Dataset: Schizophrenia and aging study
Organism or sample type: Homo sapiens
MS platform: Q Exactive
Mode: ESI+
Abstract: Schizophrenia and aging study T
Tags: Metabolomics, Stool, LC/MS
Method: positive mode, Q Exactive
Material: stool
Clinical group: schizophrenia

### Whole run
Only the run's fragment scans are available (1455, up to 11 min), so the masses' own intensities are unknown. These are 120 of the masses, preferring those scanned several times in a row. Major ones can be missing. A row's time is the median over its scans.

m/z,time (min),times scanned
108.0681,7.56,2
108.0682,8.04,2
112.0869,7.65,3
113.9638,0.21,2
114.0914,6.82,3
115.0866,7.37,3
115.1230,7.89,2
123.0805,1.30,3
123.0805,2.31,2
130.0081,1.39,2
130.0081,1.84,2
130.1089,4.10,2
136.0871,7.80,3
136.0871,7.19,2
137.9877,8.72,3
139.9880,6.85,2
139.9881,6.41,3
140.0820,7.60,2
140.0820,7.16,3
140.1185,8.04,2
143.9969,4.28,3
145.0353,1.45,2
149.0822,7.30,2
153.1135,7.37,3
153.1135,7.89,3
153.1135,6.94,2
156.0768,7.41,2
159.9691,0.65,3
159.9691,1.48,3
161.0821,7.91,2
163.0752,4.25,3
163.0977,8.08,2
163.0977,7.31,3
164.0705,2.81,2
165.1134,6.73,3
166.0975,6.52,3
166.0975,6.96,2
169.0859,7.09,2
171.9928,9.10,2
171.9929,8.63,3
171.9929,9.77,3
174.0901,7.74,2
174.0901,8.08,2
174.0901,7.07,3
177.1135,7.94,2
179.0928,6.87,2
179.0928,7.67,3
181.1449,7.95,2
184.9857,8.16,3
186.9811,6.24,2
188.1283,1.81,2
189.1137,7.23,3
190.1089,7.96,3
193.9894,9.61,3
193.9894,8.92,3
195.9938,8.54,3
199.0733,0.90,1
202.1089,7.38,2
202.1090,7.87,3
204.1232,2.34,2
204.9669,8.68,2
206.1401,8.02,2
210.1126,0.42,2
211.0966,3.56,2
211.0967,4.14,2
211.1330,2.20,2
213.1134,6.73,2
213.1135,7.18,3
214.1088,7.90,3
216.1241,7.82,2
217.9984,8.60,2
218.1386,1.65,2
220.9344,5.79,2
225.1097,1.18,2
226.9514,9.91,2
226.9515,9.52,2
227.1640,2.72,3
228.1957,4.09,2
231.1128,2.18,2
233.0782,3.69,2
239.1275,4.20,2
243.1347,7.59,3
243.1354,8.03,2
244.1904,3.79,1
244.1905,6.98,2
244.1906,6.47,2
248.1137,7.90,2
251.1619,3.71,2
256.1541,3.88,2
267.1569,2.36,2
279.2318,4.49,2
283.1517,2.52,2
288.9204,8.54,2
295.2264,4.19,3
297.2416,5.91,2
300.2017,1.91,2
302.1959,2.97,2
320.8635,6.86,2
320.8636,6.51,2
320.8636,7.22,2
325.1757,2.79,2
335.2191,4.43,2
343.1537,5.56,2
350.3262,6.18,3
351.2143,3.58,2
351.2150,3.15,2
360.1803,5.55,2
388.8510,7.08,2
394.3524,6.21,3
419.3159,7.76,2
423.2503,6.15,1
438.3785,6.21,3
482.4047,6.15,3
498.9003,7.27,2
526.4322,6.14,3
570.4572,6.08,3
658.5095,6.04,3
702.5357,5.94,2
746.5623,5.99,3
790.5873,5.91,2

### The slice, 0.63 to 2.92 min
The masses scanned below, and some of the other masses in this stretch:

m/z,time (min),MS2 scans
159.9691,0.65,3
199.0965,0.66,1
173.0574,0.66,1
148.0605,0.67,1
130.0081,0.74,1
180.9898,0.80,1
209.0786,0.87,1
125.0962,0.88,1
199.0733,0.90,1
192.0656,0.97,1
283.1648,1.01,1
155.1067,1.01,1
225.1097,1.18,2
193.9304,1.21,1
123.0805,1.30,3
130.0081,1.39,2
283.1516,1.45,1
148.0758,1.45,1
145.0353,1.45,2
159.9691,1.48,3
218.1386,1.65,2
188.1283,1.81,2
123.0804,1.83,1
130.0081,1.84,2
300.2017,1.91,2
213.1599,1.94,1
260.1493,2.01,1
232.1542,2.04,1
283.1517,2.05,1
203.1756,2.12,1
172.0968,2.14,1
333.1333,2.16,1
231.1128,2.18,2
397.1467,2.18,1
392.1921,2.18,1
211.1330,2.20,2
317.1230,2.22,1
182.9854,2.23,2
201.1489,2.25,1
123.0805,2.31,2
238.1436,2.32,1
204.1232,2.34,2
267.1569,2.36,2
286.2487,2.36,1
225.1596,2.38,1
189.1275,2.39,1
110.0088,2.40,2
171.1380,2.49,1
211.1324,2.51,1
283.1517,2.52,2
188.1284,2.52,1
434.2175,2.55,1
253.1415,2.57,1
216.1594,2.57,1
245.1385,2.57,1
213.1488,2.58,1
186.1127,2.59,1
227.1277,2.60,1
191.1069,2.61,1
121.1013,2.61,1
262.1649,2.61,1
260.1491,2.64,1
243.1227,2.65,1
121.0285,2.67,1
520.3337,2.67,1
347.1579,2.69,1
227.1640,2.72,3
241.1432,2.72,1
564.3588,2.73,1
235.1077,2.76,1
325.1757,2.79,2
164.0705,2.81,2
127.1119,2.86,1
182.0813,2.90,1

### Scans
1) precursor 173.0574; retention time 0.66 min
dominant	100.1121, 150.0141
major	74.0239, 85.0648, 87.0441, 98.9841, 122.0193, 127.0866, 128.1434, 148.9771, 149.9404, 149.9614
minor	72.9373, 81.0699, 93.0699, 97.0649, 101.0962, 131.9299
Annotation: Low-mass fragments fit 97.0649 C6H9O+, 93.0699 C7H9+, 87.0441 C4H7O2+, 85.0648 C5H9O+, 81.0699 C6H9+, 74.0239 C2H4NO2+.

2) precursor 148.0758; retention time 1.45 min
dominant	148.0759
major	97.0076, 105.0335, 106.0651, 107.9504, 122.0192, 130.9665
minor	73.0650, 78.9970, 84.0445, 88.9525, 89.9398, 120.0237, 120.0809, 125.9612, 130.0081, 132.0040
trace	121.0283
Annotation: Tentative composition C9H10NO+. Much of the strong signal is not assigned to this ion.

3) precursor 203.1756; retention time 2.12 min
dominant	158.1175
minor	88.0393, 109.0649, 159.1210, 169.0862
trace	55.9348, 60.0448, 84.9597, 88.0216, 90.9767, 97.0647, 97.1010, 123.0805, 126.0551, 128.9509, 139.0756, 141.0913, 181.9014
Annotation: Tentative composition C10H23N2O2+. Estimated probability 0.51.
Fragment ions: 158.1175 C8H16NO2+ loss of C2H7N; 109.0649 C7H9O+; 97.0647 C6H9O+; 88.0393 C3H6NO2+ loss of C7H17N; 60.0448 C2H6NO+ loss of C8H17NO

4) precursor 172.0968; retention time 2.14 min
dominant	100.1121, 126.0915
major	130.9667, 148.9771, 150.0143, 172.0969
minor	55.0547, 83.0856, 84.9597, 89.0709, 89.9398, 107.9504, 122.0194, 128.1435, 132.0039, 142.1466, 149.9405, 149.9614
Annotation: The ion is C8H14NO3+. Much of the strong signal is not assigned to this ion.

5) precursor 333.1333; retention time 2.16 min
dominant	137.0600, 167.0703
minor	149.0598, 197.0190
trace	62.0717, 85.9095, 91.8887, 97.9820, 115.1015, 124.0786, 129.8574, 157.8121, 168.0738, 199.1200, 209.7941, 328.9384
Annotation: The ion is C18H21O6+. This scan alone may not settle the call. Estimated probability 0.96.
Fragment ions: 167.0703 C9H11O3+ loss of C9H10O3; 149.0598 C9H9O2+ loss of C9H12O4; 137.0600 C8H9O2+ loss of C10H12O4

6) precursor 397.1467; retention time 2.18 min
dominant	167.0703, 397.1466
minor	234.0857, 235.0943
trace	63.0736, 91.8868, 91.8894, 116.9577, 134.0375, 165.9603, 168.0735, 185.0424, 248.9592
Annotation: [M+Na]+ of C17H26O9; a weak lead is Dihydrosyringin, COc1cc(CCCO)cc(OC)c1OC1OC(CO)C(O)C(O)C1O or something close to it. Estimated probability 0.50.
Chance of each structure for C17H26O9 [M+Na]+: Dihydrosyringin, COc1cc(CCCO)cc(OC)c1OC1OC(CO)C(O)C(O)C1O (0.41); not listed (0.59)
Fragment ions: 397.1466 precursor; 235.0943 C11H16NaO4+ loss of C6H10O5; 234.0857 C11H15NaO4+•; 185.0424 C6H10NaO5+; 167.0703 C9H11O3+

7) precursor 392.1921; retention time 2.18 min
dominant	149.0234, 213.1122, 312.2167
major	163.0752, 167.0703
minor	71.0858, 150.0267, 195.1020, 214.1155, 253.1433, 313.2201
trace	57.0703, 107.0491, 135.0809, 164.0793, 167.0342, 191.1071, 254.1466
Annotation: Appears at about the same time as scan 6, and together they fit one molecule, C17H26O9, as [M+Na]+ there and [M+NH4]+ here. That would make the ion C17H30NO9+.
Fragment ions: 253.1433 C14H21O4+ loss of C3H9NO5; 213.1122 C11H17O4+ loss of C6H13NO5; 195.1020 C11H15O3+ loss of C6H15NO6; 191.1071 C12H15O2+; 167.0703 C9H11O3+; 167.0342 C8H7O4+; 163.0752 C10H11O2+; 149.0234 C8H5O3+; 135.0809 C9H11O+; 107.0491 C7H7O+; 71.0858 C5H11+; 57.0703 C4H9+

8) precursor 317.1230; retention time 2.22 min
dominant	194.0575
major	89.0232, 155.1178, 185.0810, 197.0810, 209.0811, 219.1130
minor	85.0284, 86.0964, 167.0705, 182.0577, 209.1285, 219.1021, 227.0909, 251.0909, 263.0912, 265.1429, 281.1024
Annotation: Mass differences fit 2 H2O to 281.1024, 3 H2O to 263.0912, C5H8O4 to 185.0810. Low-mass fragments fit 167.0705 C9H11O3+, 155.1178 C8H15N2O+, 89.0232 C3H5O3+, 86.0964 C5H12N+, 85.0284 C4H5O2+. Commonly read as 86.0964 (leucine or isoleucine immonium), though other structures fit.

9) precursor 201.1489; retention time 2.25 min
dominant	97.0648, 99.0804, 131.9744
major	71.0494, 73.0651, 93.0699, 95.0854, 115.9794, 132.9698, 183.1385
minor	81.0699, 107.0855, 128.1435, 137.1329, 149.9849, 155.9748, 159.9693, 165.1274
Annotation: Likely formula C11H20O3 ([M+H]+, ion C11H21O3+). Estimated probability 0.89.
Fragment ions: 183.1385 C11H19O2+ loss of H2O; 165.1274 C11H17O+ loss of 2 H2O; 137.1329 C10H17+ loss of CH2O2 + H2O; 107.0855 C8H11+; 99.0804 C6H11O+ loss of C5H10O2; 97.0648 C6H9O+ loss of C5H12O2; 95.0854 C7H11+ loss of C4H10O3; 93.0699 C7H9+; 81.0699 C6H9+ loss of C5H12O3; 73.0651 C4H9O+ loss of C7H12O2; 71.0494 C4H7O+ loss of C7H14O2

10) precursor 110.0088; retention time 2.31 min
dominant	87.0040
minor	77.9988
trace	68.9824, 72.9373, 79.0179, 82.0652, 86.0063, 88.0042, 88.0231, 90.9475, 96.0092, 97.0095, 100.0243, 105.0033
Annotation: Probably not a sample metabolite as such: magnesium adduct ion, MgC3H4NO2+. Estimated probability 0.94.

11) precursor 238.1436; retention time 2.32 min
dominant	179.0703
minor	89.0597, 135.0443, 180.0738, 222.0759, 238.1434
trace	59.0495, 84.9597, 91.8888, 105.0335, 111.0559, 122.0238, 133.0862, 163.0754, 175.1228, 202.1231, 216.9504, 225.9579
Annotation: Likely formula C13H20NO3 ([M]+, ion C13H20NO3+). Estimated probability 0.82. Class: Benzene and substituted derivatives.
Chance of each structure for C13H20NO3 [M]+: 2-(4-methoxybenzoyl)oxyethyl-trimethylazanium, COc1ccc(C(=O)OCC[N+](C)(C)C)cc1 (0.31); 2-(2-methoxybenzoyl)oxyethyl-trimethylazanium, COc1ccccc1C(=O)OCC[N+](C)(C)C (0.04); COc1cccc(C(=O)OCC[N+](C)(C)C)c1 (in silico) (0.03); not listed (0.62)
Fragment ions: 238.1434 precursor; 179.0703 C10H11O3+ loss of C3H9N; 163.0754 C10H11O2+ loss of C3H9NO; 135.0443 C8H7O2+ loss of C5H13NO; 105.0335 C7H5O+ loss of C6H15NO2; 59.0495 C3H7O+ loss of C10H13NO2

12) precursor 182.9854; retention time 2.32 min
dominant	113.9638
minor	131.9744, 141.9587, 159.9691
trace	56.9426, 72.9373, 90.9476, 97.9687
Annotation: Reads as inorganic or metal-containing ion. Estimated probability 0.80.

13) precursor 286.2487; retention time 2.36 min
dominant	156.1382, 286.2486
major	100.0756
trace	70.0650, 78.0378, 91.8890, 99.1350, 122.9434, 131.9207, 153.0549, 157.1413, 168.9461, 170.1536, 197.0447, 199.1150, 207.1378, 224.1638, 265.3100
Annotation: The ion is C15H32N3O2+. This scan alone may not settle the call. Estimated probability 0.97.
Fragment ions: 286.2486 precursor; 170.1536 C10H20NO+ loss of C5H12N2O; 156.1382 C9H18NO+ loss of C6H14N2O; 100.0756 C5H10NO+ loss of C10H22N2O

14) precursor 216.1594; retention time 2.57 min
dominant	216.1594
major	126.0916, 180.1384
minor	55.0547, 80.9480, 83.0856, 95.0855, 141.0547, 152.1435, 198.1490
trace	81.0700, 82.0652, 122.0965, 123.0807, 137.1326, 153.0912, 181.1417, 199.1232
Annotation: The ion is C11H22NO3+. Estimated probability 1.00.
Fragment ions: 216.1594 precursor; 198.1490 C11H20NO2+ loss of H2O; 180.1384 C11H18NO+ loss of 2 H2O; 153.0912 C9H13O2+; 152.1435 C10H18N+ loss of CH2O2 + H2O; 137.1326 C10H17+ loss of CH5NO3; 126.0916 C7H12NO+ loss of C4H10O2; 123.0807 C8H11O+; 122.0965 C8H12N+; 95.0855 C7H11+ loss of C4H11NO3; 83.0856 C6H11+ loss of C5H11NO3; 82.0652 C5H8N+ loss of C6H14O3; 81.0700 C6H9+ loss of C5H13NO3; 55.0547 C4H7+ loss of C7H15NO3

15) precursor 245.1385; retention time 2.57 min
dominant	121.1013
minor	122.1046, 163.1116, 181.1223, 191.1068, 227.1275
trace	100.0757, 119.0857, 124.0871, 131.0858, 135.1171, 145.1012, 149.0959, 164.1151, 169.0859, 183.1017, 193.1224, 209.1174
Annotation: Likely formula C12H20O5 ([M+H]+, ion C12H21O5+). Estimated probability 0.94.
Fragment ions: 227.1275 C12H19O4+ loss of H2O; 209.1174 C12H17O3+ loss of 2 H2O; 191.1068 C12H15O2+ loss of 3 H2O; 181.1223 C11H17O2+ loss of CH2O2 + H2O; 169.0859 C9H13O3+ loss of C3H8O2; 163.1116 C11H15O+; 145.1012 C11H13+; 135.1171 C10H15+ loss of C2H6O5; 121.1013 C9H13+ loss of C3H8O5; 119.0857 C9H11+

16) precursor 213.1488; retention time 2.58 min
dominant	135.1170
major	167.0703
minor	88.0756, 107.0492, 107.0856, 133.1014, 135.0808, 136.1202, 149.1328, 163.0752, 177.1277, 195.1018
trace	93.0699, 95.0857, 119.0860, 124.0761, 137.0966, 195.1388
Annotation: Likely formula C12H20O3 ([M+H]+, ion C12H21O3+). Estimated probability 0.94.
Fragment ions: 195.1388 C12H19O2+ loss of H2O; 177.1277 C12H17O+ loss of 2 H2O; 149.1328 C11H17+ loss of CH2O2 + H2O; 137.0966 C9H13O+ loss of C3H8O2; 135.1170 C10H15+ loss of C2H6O3; 135.0808 C9H11O+; 133.1014 C10H13+; 119.0860 C9H11+; 107.0856 C8H11+ loss of C4H10O3; 107.0492 C7H7O+; 95.0857 C7H11+ loss of C5H10O3; 93.0699 C7H9+ loss of C5H12O3

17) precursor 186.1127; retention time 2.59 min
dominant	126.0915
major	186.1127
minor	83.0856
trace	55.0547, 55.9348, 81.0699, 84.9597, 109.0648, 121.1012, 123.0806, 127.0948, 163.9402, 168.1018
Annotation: Likely formula C9H15NO3 ([M+H]+, ion C9H16NO3+). Estimated probability 0.92.
Fragment ions: 186.1127 precursor; 126.0915 C7H12NO+ loss of C2H4O2; 83.0856 C6H11+ loss of C3H5NO3; 55.0547 C4H7+ loss of C5H9NO3

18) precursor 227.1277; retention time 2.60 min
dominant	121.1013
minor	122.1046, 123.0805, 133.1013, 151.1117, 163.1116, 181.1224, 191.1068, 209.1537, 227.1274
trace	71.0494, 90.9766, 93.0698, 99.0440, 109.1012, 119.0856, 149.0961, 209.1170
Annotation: Comes out with scan 15, and together they fit one molecule, C12H20O5, as [M+H]+ there and [M+H-H2O]+ here. So this ion is probably C12H19O4+.
Fragment ions: 227.1274 precursor; 209.1170 C12H17O3+ loss of H2O; 191.1068 C12H15O2+ loss of 2 H2O; 181.1224 C11H17O2+ loss of CH2O2; 163.1116 C11H15O+ loss of CH2O2 + H2O; 151.1117 C10H15O+ loss of C2H4O3; 149.0961 C10H13O+ loss of C2H6O3; 133.1013 C10H13+ loss of C2H6O4; 123.0805 C8H11O+ loss of C4H8O3; 121.1013 C9H13+ loss of C3H6O4; 119.0856 C9H11+ loss of C3H8O4; 109.1012 C8H13+ loss of C4H6O4; 99.0440 C5H7O2+ loss of C7H12O2; 93.0698 C7H9+ loss of C5H10O4; 71.0494 C4H7O+ loss of C8H12O3

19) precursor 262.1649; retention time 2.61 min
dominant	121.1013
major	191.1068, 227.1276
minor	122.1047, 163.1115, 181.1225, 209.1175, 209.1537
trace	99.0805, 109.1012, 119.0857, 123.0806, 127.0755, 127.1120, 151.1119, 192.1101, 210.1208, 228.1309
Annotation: Elutes with scan 15, and together they fit one molecule, C12H20O5, as [M+H]+ there and [M+NH4]+ here. The ion is then C12H24NO5+.
Fragment ions: 227.1276 C12H19O4+ loss of H2O + NH3; 209.1175 C12H17O3+ loss of 2 H2O + NH3; 191.1068 C12H15O2+; 181.1225 C11H17O2+; 163.1115 C11H15O+; 151.1119 C10H15O+; 127.1120 C8H15O+ loss of C4H9NO4; 127.0755 C7H11O2+ loss of C5H13NO3; 123.0806 C8H11O+; 121.1013 C9H13+; 119.0857 C9H11+; 109.1012 C8H13+ loss of C4H11NO5; 99.0805 C6H11O+ loss of C6H13NO4

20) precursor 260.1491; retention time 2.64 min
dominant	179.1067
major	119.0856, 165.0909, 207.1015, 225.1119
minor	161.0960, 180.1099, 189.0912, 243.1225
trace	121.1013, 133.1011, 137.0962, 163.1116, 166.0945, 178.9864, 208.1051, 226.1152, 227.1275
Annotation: The ion is C12H22NO5+. Estimated probability 1.00.
Fragment ions: 243.1225 C12H19O5+ loss of NH3; 225.1119 C12H17O4+ loss of H2O + NH3; 207.1015 C12H15O3+ loss of 2 H2O + NH3; 189.0912 C12H13O2+; 179.1067 C11H15O2+; 165.0909 C10H13O2+; 163.1116 C11H15O+; 161.0960 C11H13O+; 137.0962 C9H13O+ loss of C3H9NO4; 133.1011 C10H13+; 121.1013 C9H13+ loss of C3H9NO5; 119.0856 C9H11+

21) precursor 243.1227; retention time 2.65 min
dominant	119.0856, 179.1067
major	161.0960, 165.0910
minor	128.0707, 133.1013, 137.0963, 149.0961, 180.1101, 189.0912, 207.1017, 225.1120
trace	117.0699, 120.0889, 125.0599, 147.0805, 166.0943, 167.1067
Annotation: The ion is C12H19O5+. Estimated probability 1.00.
Fragment ions: 225.1120 C12H17O4+ loss of H2O; 207.1017 C12H15O3+ loss of 2 H2O; 189.0912 C12H13O2+ loss of 3 H2O; 179.1067 C11H15O2+ loss of CH2O2 + H2O; 167.1067 C10H15O2+ loss of C2H4O3; 165.0910 C10H13O2+ loss of C2H6O3; 161.0960 C11H13O+; 149.0961 C10H13O+ loss of C2H6O4; 147.0805 C10H11O+; 137.0963 C9H13O+ loss of C3H6O4; 133.1013 C10H13+ loss of C2H6O5; 125.0599 C7H9O2+ loss of C5H10O3; 119.0856 C9H11+ loss of C3H8O5; 117.0699 C9H9+

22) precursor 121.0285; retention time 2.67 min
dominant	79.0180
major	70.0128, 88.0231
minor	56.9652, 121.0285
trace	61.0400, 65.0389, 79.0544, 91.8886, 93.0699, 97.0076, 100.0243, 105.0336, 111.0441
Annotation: Tentative composition C7H5O2+. Possibly formed in the source. Estimated probability 0.88.
Fragment ions: 121.0285 precursor; 79.0180 C5H3O+ loss of C2H2O

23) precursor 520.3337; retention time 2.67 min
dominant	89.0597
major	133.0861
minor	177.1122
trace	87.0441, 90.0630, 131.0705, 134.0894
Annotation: [M+NH4]+, C22H46O12, OCCOCCOCCOCCOCCOCCOCCOCCOCCOCCOCCO, undecaethylene glycol [level 2] No standard was run, so an isomer is possible.
Fragment ions: 177.1122 C8H17O4+ (*CCOCCOCCOCCO); 133.0861 C6H13O3+ (*CCOCCOCCO); 131.0705 C6H11O3+; 89.0597 C4H9O2+ (*CCOCCO); 87.0441 C4H7O2+

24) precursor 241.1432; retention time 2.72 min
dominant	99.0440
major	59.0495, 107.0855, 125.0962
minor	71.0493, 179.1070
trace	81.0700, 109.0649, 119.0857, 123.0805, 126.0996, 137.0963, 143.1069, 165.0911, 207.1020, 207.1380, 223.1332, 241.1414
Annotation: Likely formula C13H20O4 ([M+H]+, ion C13H21O4+). Estimated probability 0.85.
Chance of each structure for C13H20O4 [M+H]+: 6,6-dimethylundecane-2,5,7,10-tetrone, CC(=O)CCC(=O)C(C)(C)C(=O)CCC(C)=O (in silico) (0.13); tridecane-2,5,9,12-tetrone, CC(=O)CCC(=O)CCCC(=O)CCC(C)=O (0.08); CC12CCC3(OO1)C(C)(C)CCC(=O)C3(C)O2 (0.03); not listed (0.76)
Fragment ions: 241.1414 precursor; 223.1332 C13H19O3+ loss of H2O; 207.1020 C12H15O3+; 179.1070 C11H15O2+ loss of C2H6O2; 165.0911 C10H13O2+ loss of C3H8O2; 143.1069 C8H15O2+ loss of C5H6O2; 137.0963 C9H13O+ loss of C4H8O3; 125.0962 C8H13O+ loss of C5H8O3; 123.0805 C8H11O+ loss of C5H10O3; 119.0857 C9H11+ loss of C4H10O4; 109.0649 C7H9O+ loss of C6H12O3; 107.0855 C8H11+ loss of C5H10O4; 99.0440 C5H7O2+ loss of C8H14O2; 81.0700 C6H9+ loss of C7H12O4; 71.0493 C4H7O+ loss of C9H14O3; 59.0495 C3H7O+ loss of C10H14O3

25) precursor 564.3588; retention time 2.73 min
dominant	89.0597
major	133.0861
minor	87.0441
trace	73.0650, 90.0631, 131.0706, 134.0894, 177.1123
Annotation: C24H50O13, [M+NH4]+: dodecaethylene glycol or an isomer (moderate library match). OCCOCCOCCOCCOCCOCCOCCOCCOCCOCCOCCOCCO.
Fragment ions: 177.1123 C8H17O4+; 133.0861 C6H13O3+; 131.0706 C6H11O3+; 89.0597 C4H9O2+; 87.0441 C4H7O2+; 73.0650 C4H9O+

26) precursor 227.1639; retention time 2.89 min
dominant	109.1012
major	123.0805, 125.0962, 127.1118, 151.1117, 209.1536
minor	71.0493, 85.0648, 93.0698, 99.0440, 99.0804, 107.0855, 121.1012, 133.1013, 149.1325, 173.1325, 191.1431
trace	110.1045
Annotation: The ion is C13H23O3+. Estimated probability 1.00.
Fragment ions: 209.1536 C13H21O2+ loss of H2O; 191.1431 C13H19O+ loss of 2 H2O; 173.1325 C13H17+ loss of 3 H2O; 151.1117 C10H15O+ loss of C3H8O2; 149.1325 C11H17+ loss of C2H6O3; 133.1013 C10H13+; 127.1118 C8H15O+ loss of C5H8O2; 125.0962 C8H13O+ loss of C5H10O2; 123.0805 C8H11O+ loss of C5H12O2; 121.1012 C9H13+ loss of C4H10O3; 109.1012 C8H13+ loss of C5H10O3; 107.0855 C8H11+ loss of C5H12O3; 99.0804 C6H11O+ loss of C7H12O2; 99.0440 C5H7O2+ loss of C8H16O; 93.0698 C7H9+ loss of C6H14O3; 85.0648 C5H9O+ loss of C8H14O2; 71.0493 C4H7O+ loss of C9H16O2

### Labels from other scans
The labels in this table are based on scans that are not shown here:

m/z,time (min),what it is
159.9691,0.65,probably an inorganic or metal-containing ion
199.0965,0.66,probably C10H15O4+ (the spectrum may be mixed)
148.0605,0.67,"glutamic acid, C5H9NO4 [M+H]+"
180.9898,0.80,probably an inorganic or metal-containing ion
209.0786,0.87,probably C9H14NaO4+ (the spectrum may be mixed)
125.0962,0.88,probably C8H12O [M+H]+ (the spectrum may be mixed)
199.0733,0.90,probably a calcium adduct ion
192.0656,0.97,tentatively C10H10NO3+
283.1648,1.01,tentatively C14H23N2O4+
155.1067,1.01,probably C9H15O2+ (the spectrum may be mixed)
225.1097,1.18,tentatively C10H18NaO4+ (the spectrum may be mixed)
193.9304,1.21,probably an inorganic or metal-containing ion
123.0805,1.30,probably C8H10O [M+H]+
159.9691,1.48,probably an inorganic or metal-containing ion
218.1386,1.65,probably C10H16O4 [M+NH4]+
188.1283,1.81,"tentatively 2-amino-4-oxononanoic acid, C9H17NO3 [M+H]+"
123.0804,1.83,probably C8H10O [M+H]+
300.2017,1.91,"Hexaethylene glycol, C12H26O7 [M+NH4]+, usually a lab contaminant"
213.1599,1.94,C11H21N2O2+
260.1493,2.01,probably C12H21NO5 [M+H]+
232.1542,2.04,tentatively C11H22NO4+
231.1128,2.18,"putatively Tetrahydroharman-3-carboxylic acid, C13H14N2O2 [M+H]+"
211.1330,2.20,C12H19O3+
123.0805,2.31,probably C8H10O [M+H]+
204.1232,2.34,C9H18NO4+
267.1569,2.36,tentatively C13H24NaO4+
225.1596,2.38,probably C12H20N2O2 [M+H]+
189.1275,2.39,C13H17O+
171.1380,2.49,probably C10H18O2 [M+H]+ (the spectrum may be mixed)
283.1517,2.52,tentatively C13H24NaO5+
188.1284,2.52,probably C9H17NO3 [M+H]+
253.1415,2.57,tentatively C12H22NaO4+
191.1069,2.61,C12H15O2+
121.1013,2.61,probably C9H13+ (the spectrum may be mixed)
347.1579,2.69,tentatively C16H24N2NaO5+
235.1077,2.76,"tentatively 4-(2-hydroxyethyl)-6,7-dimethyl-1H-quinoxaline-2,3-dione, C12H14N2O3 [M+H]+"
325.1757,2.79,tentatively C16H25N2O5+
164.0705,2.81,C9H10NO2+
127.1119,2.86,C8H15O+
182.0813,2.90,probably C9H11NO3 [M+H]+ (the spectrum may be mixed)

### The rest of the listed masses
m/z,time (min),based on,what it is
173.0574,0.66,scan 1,unknown
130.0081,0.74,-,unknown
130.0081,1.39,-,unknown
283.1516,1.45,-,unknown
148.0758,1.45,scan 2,tentatively C9H10NO+ (the spectrum may be mixed)
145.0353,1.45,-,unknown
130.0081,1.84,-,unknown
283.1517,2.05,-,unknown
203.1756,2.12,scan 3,tentatively C10H23N2O2+
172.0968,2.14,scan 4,probably C8H14NO3+ (the spectrum may be mixed)
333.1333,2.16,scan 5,probably C18H21O6+
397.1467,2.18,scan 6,"tentatively Dihydrosyringin or an isomer, C17H26O9 [M+Na]+"
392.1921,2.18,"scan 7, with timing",probably [M+NH4]+ of the molecule that gives 397.1467 (tentatively Dihydrosyringin or an isomer)
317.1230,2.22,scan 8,unknown
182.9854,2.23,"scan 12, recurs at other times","probably an inorganic or metal-containing ion (perhaps background, or a peak's tail)"
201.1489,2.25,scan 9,probably C11H20O3 [M+H]+
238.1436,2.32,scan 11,probably C13H20NO3 [M]+
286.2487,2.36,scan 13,probably C15H32N3O2+
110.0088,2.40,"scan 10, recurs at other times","probably a magnesium adduct ion (perhaps background, or a peak's tail)"
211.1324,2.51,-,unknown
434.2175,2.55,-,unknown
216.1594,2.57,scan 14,C11H22NO3+
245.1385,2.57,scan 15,probably C12H20O5 [M+H]+
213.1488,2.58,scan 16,probably C12H20O3 [M+H]+
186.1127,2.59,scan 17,probably C9H15NO3 [M+H]+
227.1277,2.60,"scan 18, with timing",probably [M+H-H2O]+ of the molecule that gives 245.1385 (C12H20O5)
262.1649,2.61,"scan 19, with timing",probably [M+NH4]+ of the molecule that gives 245.1385 (C12H20O5)
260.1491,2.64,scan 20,C12H22NO5+
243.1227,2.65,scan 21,C12H19O5+
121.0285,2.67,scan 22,tentatively C7H5O2+
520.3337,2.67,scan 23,"putatively undecaethylene glycol, C22H46O12 [M+NH4]+, usually a lab contaminant"
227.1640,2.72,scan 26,C13H23O3+
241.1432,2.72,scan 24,probably C13H20O4 [M+H]+
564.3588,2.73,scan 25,"tentatively dodecaethylene glycol or an isomer, C24H50O13 [M+NH4]+, usually a lab contaminant"

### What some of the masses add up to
- At 2.18 min, 2 masses probably come from one molecule, tentatively Dihydrosyringin or an isomer (C17H26O9): 397.1467 [M+Na]+ and 392.1921 [M+NH4]+.
- At 2.57 min, 3 masses probably come from one molecule, C12H20O5: 245.1385 [M+H]+, 262.1649 [M+NH4]+ and 227.1277 [M+H-H2O]+.